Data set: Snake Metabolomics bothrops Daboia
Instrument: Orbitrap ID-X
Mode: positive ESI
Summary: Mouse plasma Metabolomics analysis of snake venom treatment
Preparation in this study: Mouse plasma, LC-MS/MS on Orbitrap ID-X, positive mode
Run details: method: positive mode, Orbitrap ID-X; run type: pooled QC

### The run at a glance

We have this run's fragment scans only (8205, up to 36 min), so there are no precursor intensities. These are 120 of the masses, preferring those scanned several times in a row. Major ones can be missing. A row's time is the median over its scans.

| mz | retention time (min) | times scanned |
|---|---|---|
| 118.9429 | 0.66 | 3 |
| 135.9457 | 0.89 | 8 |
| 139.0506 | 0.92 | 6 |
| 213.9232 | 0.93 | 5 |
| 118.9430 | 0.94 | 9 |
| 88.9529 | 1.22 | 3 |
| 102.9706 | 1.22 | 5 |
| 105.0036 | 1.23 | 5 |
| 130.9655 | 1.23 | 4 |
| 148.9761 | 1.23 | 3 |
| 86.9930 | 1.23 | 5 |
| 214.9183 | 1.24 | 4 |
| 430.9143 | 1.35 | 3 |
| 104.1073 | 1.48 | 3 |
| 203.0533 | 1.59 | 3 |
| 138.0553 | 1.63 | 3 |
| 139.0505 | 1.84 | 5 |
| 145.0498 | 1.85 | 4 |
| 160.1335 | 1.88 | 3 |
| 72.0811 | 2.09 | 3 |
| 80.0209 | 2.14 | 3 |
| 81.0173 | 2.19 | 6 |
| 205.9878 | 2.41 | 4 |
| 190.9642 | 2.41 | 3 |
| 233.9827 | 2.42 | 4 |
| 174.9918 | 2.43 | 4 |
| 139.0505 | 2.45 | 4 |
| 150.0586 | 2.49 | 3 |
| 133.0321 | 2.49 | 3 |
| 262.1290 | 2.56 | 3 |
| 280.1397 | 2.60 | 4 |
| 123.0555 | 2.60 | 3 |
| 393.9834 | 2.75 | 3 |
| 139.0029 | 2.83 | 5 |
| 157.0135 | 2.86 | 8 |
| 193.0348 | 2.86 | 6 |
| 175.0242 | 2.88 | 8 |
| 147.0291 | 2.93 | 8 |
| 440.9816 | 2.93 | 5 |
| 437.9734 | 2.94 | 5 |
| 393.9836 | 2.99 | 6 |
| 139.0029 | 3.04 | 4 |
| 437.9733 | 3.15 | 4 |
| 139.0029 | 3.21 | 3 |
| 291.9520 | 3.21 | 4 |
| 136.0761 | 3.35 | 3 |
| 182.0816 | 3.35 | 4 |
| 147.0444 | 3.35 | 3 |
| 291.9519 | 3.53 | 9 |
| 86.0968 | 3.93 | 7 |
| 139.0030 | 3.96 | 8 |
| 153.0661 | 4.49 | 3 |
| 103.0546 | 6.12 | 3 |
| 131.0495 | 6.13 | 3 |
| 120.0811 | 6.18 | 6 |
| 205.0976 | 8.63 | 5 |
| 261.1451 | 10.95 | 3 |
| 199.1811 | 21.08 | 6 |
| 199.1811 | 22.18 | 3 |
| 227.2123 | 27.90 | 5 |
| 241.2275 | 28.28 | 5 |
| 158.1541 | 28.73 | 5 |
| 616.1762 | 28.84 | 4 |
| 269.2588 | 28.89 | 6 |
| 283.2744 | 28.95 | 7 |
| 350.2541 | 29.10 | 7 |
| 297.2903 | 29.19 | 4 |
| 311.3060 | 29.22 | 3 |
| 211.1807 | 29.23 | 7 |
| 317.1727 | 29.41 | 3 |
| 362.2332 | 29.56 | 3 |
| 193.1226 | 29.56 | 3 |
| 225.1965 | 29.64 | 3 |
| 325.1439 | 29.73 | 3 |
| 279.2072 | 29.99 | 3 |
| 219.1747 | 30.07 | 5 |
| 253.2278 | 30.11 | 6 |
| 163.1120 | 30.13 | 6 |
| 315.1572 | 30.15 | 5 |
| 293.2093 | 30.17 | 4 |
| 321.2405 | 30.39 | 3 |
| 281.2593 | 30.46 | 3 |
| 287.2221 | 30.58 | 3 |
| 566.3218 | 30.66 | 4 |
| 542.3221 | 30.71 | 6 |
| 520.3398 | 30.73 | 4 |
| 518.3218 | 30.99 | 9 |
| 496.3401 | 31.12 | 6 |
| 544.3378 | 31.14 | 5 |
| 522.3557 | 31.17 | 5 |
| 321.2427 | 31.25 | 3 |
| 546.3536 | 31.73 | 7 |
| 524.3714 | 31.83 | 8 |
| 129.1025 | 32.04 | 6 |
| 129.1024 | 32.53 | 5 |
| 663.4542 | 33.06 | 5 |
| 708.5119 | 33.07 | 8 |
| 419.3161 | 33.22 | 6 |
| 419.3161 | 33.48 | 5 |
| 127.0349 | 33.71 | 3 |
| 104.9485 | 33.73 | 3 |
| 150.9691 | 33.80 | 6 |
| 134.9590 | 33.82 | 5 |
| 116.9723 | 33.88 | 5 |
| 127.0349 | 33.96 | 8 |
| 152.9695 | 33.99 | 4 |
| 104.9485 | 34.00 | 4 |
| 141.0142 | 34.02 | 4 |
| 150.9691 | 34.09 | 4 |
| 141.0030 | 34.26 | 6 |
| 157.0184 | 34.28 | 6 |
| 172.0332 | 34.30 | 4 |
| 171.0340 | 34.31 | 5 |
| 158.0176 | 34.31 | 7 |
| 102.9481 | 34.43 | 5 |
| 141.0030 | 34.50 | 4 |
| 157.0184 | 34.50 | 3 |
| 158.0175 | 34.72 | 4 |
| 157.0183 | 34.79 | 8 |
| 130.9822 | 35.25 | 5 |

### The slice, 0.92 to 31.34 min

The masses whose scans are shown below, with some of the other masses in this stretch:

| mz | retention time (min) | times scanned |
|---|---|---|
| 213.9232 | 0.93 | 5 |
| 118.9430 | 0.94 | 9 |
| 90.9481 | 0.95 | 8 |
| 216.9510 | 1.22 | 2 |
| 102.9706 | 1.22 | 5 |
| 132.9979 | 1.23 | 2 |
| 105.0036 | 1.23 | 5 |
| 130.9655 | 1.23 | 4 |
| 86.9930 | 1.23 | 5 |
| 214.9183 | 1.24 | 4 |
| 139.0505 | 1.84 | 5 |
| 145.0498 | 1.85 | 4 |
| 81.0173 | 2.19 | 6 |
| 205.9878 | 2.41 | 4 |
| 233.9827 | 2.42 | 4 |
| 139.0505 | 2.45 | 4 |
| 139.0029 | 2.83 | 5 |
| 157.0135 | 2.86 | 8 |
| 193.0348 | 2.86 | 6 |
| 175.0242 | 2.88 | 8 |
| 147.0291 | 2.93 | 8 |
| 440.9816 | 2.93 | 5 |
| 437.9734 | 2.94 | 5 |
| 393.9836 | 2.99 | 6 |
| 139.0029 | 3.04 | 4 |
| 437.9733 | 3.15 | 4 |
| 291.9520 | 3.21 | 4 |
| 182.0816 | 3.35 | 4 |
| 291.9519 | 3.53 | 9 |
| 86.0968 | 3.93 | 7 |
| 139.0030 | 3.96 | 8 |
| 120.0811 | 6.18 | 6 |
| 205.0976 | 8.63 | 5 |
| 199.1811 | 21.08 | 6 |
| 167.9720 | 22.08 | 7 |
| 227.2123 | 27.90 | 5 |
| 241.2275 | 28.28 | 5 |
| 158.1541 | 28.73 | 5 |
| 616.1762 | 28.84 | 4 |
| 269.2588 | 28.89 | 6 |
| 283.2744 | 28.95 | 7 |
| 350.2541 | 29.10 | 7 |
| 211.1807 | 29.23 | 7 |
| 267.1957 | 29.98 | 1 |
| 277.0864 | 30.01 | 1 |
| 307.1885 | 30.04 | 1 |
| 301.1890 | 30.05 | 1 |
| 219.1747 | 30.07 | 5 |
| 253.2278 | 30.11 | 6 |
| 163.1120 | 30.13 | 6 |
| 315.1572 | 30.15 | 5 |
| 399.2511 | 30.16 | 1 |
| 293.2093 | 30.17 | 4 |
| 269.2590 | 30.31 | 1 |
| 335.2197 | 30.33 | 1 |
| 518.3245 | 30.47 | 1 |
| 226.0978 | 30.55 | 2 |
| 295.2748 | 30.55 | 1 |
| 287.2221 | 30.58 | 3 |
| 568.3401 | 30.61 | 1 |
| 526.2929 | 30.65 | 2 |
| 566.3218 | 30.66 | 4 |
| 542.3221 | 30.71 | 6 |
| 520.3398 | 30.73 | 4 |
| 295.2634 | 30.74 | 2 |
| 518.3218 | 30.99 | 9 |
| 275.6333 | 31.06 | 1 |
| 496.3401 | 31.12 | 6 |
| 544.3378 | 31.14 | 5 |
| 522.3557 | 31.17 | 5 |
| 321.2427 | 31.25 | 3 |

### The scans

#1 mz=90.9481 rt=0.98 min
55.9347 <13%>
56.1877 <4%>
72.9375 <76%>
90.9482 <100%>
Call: Likely inorganic or metal-containing ion. A better scan would help confirm this. Estimated probability 0.78.

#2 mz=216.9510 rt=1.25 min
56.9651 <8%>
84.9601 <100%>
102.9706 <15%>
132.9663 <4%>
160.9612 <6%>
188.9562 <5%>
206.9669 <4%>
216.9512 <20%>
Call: Likely inorganic or metal-containing ion. Estimated probability 0.80.

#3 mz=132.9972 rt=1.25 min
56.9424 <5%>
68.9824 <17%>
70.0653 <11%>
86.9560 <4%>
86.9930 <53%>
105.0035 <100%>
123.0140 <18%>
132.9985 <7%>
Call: Neutral losses: CO to 105.0035.

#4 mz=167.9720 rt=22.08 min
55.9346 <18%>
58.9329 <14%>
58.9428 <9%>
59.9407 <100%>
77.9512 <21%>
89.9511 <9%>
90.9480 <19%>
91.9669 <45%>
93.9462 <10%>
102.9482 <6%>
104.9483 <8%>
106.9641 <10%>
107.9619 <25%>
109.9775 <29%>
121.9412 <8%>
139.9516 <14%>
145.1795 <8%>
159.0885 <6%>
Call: Likely inorganic or metal-containing ion. Estimated probability 0.80.

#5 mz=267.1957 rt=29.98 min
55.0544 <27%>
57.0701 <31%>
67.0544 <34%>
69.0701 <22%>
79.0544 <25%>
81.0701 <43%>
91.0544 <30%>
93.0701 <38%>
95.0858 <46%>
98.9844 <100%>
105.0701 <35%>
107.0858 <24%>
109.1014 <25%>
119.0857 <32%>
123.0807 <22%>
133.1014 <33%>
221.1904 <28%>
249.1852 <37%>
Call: Ion formula C16H27O3+; adduct and structure open. Estimated probability 0.99.
Fragment ions:
55.0544 = C4H7+
57.0701 = C4H9+
67.0544 = C5H7+
69.0701 = C5H9+ loss of C11H18O3
79.0544 = C6H7+ loss of C10H20O3
81.0701 = C6H9+ loss of C10H18O3
91.0544 = C7H7+ loss of C9H20O3
93.0701 = C7H9+ loss of C9H18O3
95.0858 = C7H11+ loss of C9H16O3
105.0701 = C8H9+ loss of C8H18O3
107.0858 = C8H11+ loss of C8H16O3
109.1014 = C8H13+ loss of C8H14O3
119.0857 = C9H11+ loss of C7H16O3
123.0807 = C8H11O+ loss of C8H16O2
133.1014 = C10H13+ loss of C6H14O3
221.1904 = C15H25O+ loss of CH2O2
249.1852 = C16H25O2+ loss of H2O

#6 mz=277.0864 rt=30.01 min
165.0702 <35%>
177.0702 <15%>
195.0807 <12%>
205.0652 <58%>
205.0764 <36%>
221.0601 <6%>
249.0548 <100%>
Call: Best ion formula, uncertain: C18H13O3+. Estimated probability 0.86.
Fragment ions:
165.0702 = C13H9+ loss of C5H4O3
177.0702 = C14H9+ loss of C4H4O3
195.0807 = C14H11O+ loss of C4H2O2
205.0652 = C15H9O+ loss of C3H4O2
221.0601 = C15H9O2+ loss of C3H4O
249.0548 = C16H9O3+ loss of C2H4
Structure candidates for C18H14O4 [M+H-H2O]+, most likely first:
5-ethoxycarbonylphenanthrene-4-carboxylic acid, CCOC(=O)c1cccc2ccc3cccc(C(=O)O)c3c12 0.33
something else 0.67

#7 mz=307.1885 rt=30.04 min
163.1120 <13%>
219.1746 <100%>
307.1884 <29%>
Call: Formula candidates: C16H28NaO4+ 0.14.

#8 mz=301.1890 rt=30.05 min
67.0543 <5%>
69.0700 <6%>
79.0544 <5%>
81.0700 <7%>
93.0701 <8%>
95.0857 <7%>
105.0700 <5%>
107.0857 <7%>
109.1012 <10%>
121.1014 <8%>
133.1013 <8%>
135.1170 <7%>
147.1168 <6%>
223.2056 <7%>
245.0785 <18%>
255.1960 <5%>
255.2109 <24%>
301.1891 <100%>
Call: Ion C16H26N2NaO2+, likely [M+Na]+ of C16H26N2O2; structure open. Estimated probability 0.91. Likely class: Benzene and substituted derivatives. This ion alone may not settle the call.
Fragment ions:
67.0543 = C5H7+
69.0700 = C5H9+
79.0544 = C6H7+
81.0700 = C6H9+
93.0701 = C7H9+
95.0857 = C7H11+
105.0700 = C8H9+ loss of C8H17N2NaO2
107.0857 = C8H11+ loss of C8H15N2NaO2
109.1012 = C8H13+ loss of C8H13N2NaO2
121.1014 = C9H13+ loss of C7H13N2NaO2
133.1013 = C10H13+ loss of C6H13N2NaO2
135.1170 = C10H15+ loss of C6H11N2NaO2
147.1168 = C11H15+ loss of C5H11N2NaO2
301.1891 = C16H26N2NaO2+ precursor

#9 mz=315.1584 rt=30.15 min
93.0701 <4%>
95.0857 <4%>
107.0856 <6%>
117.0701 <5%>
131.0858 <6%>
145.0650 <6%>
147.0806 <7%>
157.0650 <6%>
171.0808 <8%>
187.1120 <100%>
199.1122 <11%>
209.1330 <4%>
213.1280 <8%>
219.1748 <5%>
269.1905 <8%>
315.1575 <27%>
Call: Ion C17H24NaO4+, likely [M+Na]+ of C17H24O4; structure open. A better scan would help confirm this. Estimated probability 0.75.
Fragment ions:
93.0701 = C7H9+
95.0857 = C7H11+
107.0856 = C8H11+
117.0701 = C9H9+ loss of C8H15NaO4
131.0858 = C10H11+ loss of C7H13NaO4
145.0650 = C10H9O+ loss of C7H15NaO3
147.0806 = C10H11O+ loss of C7H13NaO3
157.0650 = C11H9O+
171.0808 = C12H11O+
187.1120 = C13H15O+ loss of C4H9NaO3
199.1122 = C14H15O+
209.1330 = C16H17+
213.1280 = C15H17O+
219.1748 = C15H23O+ loss of C2HNaO3
315.1575 = C17H24NaO4+ precursor

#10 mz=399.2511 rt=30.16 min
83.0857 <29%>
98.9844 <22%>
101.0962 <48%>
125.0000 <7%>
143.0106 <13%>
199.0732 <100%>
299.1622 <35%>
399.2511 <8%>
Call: [M+H]+ of C18H39O7P, probably Tri(butoxyethyl)phosphate, CCCCOCCOP(=O)(OCCOCCCC)OCCOCCCC. Estimated probability 0.89. Likely class: Organic phosphoric acids and derivatives.
Fragment ions:
83.0857 = C6H11+
98.9844 = H4O4P+
101.0962 = C6H13O+ (*CCOCCCC)
125.0000 = C2H6O4P+
143.0106 = C2H8O5P+
199.0732 = C6H16O5P+
299.1622 = C12H28O6P+ (*OP(=O)(OCCOCCCC)OCCOCCCC)
399.2511 = C18H40O7P+ precursor
Structure candidates for C18H39O7P [M+H]+, most likely first:
Tri(butoxyethyl)phosphate, CCCCOCCOP(=O)(OCCOCCCC)OCCOCCCC 0.89
something else 0.11

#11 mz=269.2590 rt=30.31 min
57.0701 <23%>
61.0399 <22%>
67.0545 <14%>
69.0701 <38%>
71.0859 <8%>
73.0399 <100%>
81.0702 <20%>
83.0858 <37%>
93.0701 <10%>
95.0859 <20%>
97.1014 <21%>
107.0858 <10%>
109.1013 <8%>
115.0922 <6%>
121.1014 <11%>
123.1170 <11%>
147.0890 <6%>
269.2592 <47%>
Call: Ion C16H33N2O+, likely [M+H]+ of C16H32N2O; structure open. Estimated probability 0.74.
Fragment ions:
57.0701 = C4H9+
67.0545 = C5H7+
69.0701 = C5H9+
71.0859 = C5H11+ loss of C11H22N2O
73.0399 = C2H5N2O+ loss of C14H28
81.0702 = C6H9+ loss of C10H24N2O
83.0858 = C6H11+ loss of C10H22N2O
93.0701 = C7H9+
95.0859 = C7H11+ loss of C9H22N2O
97.1014 = C7H13+ loss of C9H20N2O
107.0858 = C8H11+
109.1013 = C8H13+ loss of C8H20N2O
121.1014 = C9H13+
123.1170 = C9H15+ loss of C7H18N2O
269.2592 = C16H33N2O+ precursor

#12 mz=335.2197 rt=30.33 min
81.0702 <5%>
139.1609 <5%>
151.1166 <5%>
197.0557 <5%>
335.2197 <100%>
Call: Best ion formula, uncertain: C18H32NaO4+.

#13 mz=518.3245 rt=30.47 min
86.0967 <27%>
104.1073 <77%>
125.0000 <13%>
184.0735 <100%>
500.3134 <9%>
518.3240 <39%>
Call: [M+H]+ of LPC 18:3, C26H48NO7P (rule-based lipid annotation). The chain is known only by its carbons and double bonds.
Fragment ions:
86.0967 = C5H12N+
104.1073 = C5H14NO+
125.0000 = C2H6O4P+
184.0735 = C5H15NO4P+
500.3134 = C26H47NO6P+ loss of H2O
518.3240 = C26H49NO7P+ precursor

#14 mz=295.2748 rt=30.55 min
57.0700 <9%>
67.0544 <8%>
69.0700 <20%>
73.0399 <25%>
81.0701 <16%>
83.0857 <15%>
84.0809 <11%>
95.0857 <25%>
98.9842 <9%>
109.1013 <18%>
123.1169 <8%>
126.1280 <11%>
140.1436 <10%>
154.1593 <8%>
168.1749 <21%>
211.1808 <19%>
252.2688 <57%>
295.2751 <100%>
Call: Best formula C18H34N2O as [M+H]+; not identified further.
Fragment ions:
57.0700 = C4H9+
67.0544 = C5H7+
69.0700 = C5H9+
73.0399 = C2H5N2O+
81.0701 = C6H9+
83.0857 = C6H11+
84.0809 = C5H10N+
95.0857 = C7H11+
109.1013 = C8H13+ loss of C10H22N2O
123.1169 = C9H15+ loss of C9H20N2O
126.1280 = C8H16N+ loss of C10H19NO
140.1436 = C9H18N+ loss of C9H17NO
154.1593 = C10H20N+ loss of C8H15NO
168.1749 = C11H22N+ loss of C7H13NO
211.1808 = C12H23N2O+ loss of C6H12
252.2688 = C17H34N+ loss of HNCO
295.2751 = C18H35N2O+ precursor

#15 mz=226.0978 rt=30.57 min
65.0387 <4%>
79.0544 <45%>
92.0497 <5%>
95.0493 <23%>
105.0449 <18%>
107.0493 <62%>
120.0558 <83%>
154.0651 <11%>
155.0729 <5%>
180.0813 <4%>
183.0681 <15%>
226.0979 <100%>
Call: Putatively Drometrizole (C13H11N3O, [M+H]+): Cc1ccc(O)c(-n2nc3ccccc3n2)c1.
Fragment ions:
65.0387 = C5H5+ loss of C8H7N3O
79.0544 = C6H7+ loss of C7H5N3O
92.0497 = C6H6N+ loss of C7H6N2O
95.0493 = C6H7O+ loss of C7H5N3
105.0449 = C6H5N2+ loss of C7H7NO
107.0493 = C7H7O+ (*c1cc(C)ccc1O)
120.0558 = C6H6N3+ (*n1nc2ccccc2n1)
154.0651 = C11H8N+ loss of C2H4N2O
183.0681 = C12H9NO+•
226.0979 = C13H12N3O+ precursor

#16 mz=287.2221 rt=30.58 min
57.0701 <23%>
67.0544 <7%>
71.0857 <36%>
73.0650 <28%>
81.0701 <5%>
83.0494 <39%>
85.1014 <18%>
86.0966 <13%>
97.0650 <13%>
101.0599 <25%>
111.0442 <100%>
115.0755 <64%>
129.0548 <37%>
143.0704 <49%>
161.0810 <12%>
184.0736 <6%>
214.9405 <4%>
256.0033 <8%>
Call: Unassigned.

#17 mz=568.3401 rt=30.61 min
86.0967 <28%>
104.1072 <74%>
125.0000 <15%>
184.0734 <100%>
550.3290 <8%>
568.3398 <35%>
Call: lysophosphatidylcholine; LPC 22:6; C30H50NO7P; [M+H]+. Double-bond position and branching are not determined.
Fragment ions:
86.0967 = C5H12N+
104.1072 = C5H14NO+
125.0000 = C2H6O4P+
184.0734 = C5H15NO4P+
550.3290 = C30H49NO6P+ loss of H2O
568.3398 = C30H51NO7P+ precursor

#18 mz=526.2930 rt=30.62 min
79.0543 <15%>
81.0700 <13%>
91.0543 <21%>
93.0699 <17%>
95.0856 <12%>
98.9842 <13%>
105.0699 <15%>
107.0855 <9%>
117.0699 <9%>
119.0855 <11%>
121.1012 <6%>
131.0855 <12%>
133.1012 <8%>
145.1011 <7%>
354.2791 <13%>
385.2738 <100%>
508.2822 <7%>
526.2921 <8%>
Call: Fragments are those of a lysophosphatidylethanolamine. Mass fits LPE 22:6, C27H44NO7P, as [M+H]+.
Fragment ions:
79.0543 = C6H7+
81.0700 = C6H9+
91.0543 = C7H7+
93.0699 = C7H9+
95.0856 = C7H11+
98.9842 = H4O4P+
105.0699 = C8H9+
107.0855 = C8H11+
117.0699 = C9H9+
119.0855 = C9H11+
121.1012 = C9H13+
131.0855 = C10H11+
133.1012 = C10H13+
145.1011 = C11H13+
385.2738 = C25H37O3+ loss of C2H8NO4P
508.2822 = C27H43NO6P+ loss of H2O
526.2921 = C27H45NO7P+ precursor

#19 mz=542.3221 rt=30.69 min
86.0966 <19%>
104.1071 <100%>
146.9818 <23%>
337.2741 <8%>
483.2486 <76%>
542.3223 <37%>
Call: Ion C26H50NNaO7P+, likely [M+Na]+ of C26H50NO7P; structure open. Estimated probability 0.96. Likely class: Glycerophospholipids.
Fragment ions:
86.0966 = C5H12N+
104.1071 = C5H14NO+
146.9818 = C2H5NaO4P+
337.2741 = C21H37O3+
483.2486 = C23H41NaO7P+ loss of C3H9N
542.3223 = C26H50NNaO7P+ precursor

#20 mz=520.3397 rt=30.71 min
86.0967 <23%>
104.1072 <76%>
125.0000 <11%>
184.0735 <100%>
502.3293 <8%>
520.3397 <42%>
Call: Comes out with scan 19, and the two masses fit one molecule, C26H50NO7P, as [M+Na]+ there and [M+H]+ here. lysophosphatidylcholine; LPC 18:2; C26H50NO7P; [M+H]+.
Fragment ions:
86.0967 = C5H12N+
104.1072 = C5H14NO+
125.0000 = C2H6O4P+
184.0735 = C5H15NO4P+
502.3293 = C26H49NO6P+ loss of H2O
520.3397 = C26H51NO7P+ precursor

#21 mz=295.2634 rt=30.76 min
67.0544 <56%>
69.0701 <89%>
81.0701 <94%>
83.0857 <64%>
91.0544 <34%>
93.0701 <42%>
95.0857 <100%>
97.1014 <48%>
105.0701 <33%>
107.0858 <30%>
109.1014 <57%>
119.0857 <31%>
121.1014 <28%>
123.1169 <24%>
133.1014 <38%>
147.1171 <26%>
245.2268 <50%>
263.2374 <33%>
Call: Tentatively the lipid FA 18:1;O methyl ester (C19H36O3, [M+H-H2O]+). Estimated probability 0.66.
Fragment ions:
67.0544 = C5H7+
69.0701 = C5H9+
81.0701 = C6H9+
83.0857 = C6H11+
91.0544 = C7H7+
93.0701 = C7H9+
95.0857 = C7H11+
97.1014 = C7H13+ loss of C12H22O2
105.0701 = C8H9+
107.0858 = C8H11+ loss of C11H24O2
109.1014 = C8H13+ loss of C11H22O2
119.0857 = C9H11+
121.1014 = C9H13+ loss of C10H22O2
123.1169 = C9H15+ loss of C10H20O2
133.1014 = C10H13+
147.1171 = C11H15+
245.2268 = C18H29+
263.2374 = C18H31O+ loss of CH4O

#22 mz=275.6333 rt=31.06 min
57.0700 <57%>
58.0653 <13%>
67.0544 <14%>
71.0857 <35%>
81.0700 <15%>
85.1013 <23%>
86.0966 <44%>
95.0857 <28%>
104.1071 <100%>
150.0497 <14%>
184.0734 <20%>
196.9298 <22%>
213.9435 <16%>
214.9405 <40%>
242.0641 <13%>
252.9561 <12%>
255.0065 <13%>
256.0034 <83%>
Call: Unassigned.

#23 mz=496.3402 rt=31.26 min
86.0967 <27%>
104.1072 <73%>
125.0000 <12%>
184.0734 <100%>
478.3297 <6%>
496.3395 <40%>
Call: Level 3: LPC 16:0 | C24H50NO7P | [M+H]+. The spectrum gives chain length, not branching or attachment site.
Fragment ions:
86.0967 = C5H12N+
104.1072 = C5H14NO+
125.0000 = C2H6O4P+
184.0734 = C5H15NO4P+
478.3297 = C24H49NO6P+ loss of H2O
496.3395 = C24H51NO7P+ precursor

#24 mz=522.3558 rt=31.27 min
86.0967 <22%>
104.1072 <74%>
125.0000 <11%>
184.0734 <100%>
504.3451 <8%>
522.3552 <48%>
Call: Fragments are those of a lysophosphatidylcholine. Mass fits LPC 18:1, C26H52NO7P, as [M+H]+.
Fragment ions:
86.0967 = C5H12N+
104.1072 = C5H14NO+
125.0000 = C2H6O4P+
184.0734 = C5H15NO4P+
504.3451 = C26H51NO6P+ loss of H2O
522.3552 = C26H53NO7P+ precursor

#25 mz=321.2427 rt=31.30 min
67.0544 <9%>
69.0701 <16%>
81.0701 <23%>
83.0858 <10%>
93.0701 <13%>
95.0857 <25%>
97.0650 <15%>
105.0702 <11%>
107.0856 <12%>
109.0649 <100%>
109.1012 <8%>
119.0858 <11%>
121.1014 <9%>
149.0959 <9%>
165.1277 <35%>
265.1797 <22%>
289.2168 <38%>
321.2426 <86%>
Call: Ion C20H33O3+, likely [M+H]+ of C20H32O3; structure open. Estimated probability 0.83.
Fragment ions:
67.0544 = C5H7+
69.0701 = C5H9+
81.0701 = C6H9+
83.0858 = C6H11+
93.0701 = C7H9+
95.0857 = C7H11+
97.0650 = C6H9O+
105.0702 = C8H9+
107.0856 = C8H11+
109.0649 = C7H9O+
109.1012 = C8H13+
119.0858 = C9H11+
121.1014 = C9H13+
149.0959 = C10H13O+ loss of C10H20O2
165.1277 = C11H17O+ loss of C9H16O2
265.1797 = C16H25O3+ loss of C4H8
289.2168 = C19H29O2+ loss of CH4O
321.2426 = C20H33O3+ precursor

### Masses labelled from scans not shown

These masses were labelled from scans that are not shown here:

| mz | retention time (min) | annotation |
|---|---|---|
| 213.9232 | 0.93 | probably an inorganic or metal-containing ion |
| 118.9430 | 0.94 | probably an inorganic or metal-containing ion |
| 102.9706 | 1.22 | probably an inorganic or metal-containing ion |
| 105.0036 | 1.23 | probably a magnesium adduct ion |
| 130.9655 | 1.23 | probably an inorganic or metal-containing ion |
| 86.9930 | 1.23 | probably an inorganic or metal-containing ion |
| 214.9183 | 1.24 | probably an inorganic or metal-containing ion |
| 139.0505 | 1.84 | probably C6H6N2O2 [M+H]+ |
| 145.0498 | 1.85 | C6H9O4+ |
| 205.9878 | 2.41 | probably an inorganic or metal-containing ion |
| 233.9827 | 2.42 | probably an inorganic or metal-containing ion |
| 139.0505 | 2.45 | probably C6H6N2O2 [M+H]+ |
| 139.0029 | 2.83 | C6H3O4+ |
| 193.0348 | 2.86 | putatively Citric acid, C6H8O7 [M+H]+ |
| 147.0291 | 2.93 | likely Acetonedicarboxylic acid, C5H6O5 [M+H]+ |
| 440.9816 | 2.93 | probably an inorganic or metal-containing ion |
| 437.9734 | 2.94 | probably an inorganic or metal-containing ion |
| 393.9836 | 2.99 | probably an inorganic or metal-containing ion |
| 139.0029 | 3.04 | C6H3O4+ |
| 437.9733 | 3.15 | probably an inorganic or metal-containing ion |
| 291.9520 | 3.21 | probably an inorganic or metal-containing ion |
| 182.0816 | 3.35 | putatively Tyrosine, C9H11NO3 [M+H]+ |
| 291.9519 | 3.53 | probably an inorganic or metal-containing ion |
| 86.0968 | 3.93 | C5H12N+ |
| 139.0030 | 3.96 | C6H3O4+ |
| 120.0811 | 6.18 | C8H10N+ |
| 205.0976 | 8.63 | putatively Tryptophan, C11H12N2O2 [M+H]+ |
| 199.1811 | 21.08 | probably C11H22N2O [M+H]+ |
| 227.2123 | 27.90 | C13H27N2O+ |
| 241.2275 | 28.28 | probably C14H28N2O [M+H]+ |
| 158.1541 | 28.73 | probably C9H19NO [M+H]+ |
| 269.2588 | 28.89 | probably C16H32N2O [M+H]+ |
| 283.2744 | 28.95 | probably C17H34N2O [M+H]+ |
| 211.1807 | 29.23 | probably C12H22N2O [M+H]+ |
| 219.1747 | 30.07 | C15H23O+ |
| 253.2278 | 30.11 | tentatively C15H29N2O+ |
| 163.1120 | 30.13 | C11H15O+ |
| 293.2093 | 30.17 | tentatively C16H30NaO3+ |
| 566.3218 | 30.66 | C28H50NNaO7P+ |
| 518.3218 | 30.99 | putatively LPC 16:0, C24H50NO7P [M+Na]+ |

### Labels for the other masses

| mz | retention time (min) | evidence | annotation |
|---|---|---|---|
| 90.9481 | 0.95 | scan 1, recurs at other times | probably an inorganic or metal-containing ion (perhaps background, or a peak's tail) |
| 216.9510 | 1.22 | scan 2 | probably an inorganic or metal-containing ion |
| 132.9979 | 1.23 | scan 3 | unassigned |
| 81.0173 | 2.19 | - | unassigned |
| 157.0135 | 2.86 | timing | probably [M+H-2H2O]+ of the molecule that gives 193.0348 (putatively Citric acid) |
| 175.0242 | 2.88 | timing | probably [M+H-H2O]+ of the molecule that gives 193.0348 (putatively Citric acid) |
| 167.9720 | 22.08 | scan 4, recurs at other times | probably an inorganic or metal-containing ion (perhaps background, or a peak's tail) |
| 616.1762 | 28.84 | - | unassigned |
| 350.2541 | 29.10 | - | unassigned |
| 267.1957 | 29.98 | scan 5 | C16H27O3+ |
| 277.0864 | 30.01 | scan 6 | tentatively C18H13O3+ |
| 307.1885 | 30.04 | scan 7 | unassigned |
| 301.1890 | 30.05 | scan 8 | probably C16H26N2O2 [M+Na]+ |
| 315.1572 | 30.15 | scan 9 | probably C17H24O4 [M+Na]+ |
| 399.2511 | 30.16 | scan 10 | likely Tri(butoxyethyl)phosphate, C18H39O7P [M+H]+, usually a lab contaminant |
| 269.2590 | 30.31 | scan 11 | probably C16H32N2O [M+H]+ |
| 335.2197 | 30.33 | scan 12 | tentatively C18H32NaO4+ |
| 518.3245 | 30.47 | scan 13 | LPC 18:3, C26H48NO7P [M+H]+ |
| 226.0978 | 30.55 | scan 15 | putatively Drometrizole, C13H11N3O [M+H]+, usually a lab contaminant |
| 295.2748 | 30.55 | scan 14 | probably C18H34N2O [M+H]+ |
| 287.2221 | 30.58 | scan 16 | unassigned |
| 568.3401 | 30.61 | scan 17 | LPC 22:6, C30H50NO7P [M+H]+ |
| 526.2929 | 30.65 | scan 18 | LPE 22:6, C27H44NO7P [M+H]+ |
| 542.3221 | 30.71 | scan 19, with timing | probably [M+Na]+ of the molecule that gives 520.3398 (LPC 18:2) |
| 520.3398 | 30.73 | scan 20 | LPC 18:2, C26H50NO7P [M+H]+ |
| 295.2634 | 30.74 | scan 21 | tentatively FA 18:1;O methyl ester, C19H36O3 [M+H-H2O]+ |
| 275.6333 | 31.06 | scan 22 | unassigned |
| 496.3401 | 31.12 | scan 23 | LPC 16:0, C24H50NO7P [M+H]+ |
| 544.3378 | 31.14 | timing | probably [M+Na]+ of the molecule that gives 522.3557 (LPC 18:1) |
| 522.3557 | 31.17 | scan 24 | LPC 18:1, C26H52NO7P [M+H]+ |
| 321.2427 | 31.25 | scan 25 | probably C20H32O3 [M+H]+ |

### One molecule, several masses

- At 2.86 min, 3 masses probably come from one molecule, putatively Citric acid (C6H8O7): 193.0348 [M+H]+, 175.0242 [M+H-H2O]+ and 157.0135 [M+H-2H2O]+.
- At 30.73 min, 2 masses probably come from one molecule, LPC 18:2 (C26H50NO7P): 520.3398 [M+H]+ and 542.3221 [M+Na]+.
- At 31.17 min, 2 masses probably come from one molecule, LPC 18:1 (C26H52NO7P): 522.3557 [M+H]+ and 544.3378 [M+Na]+.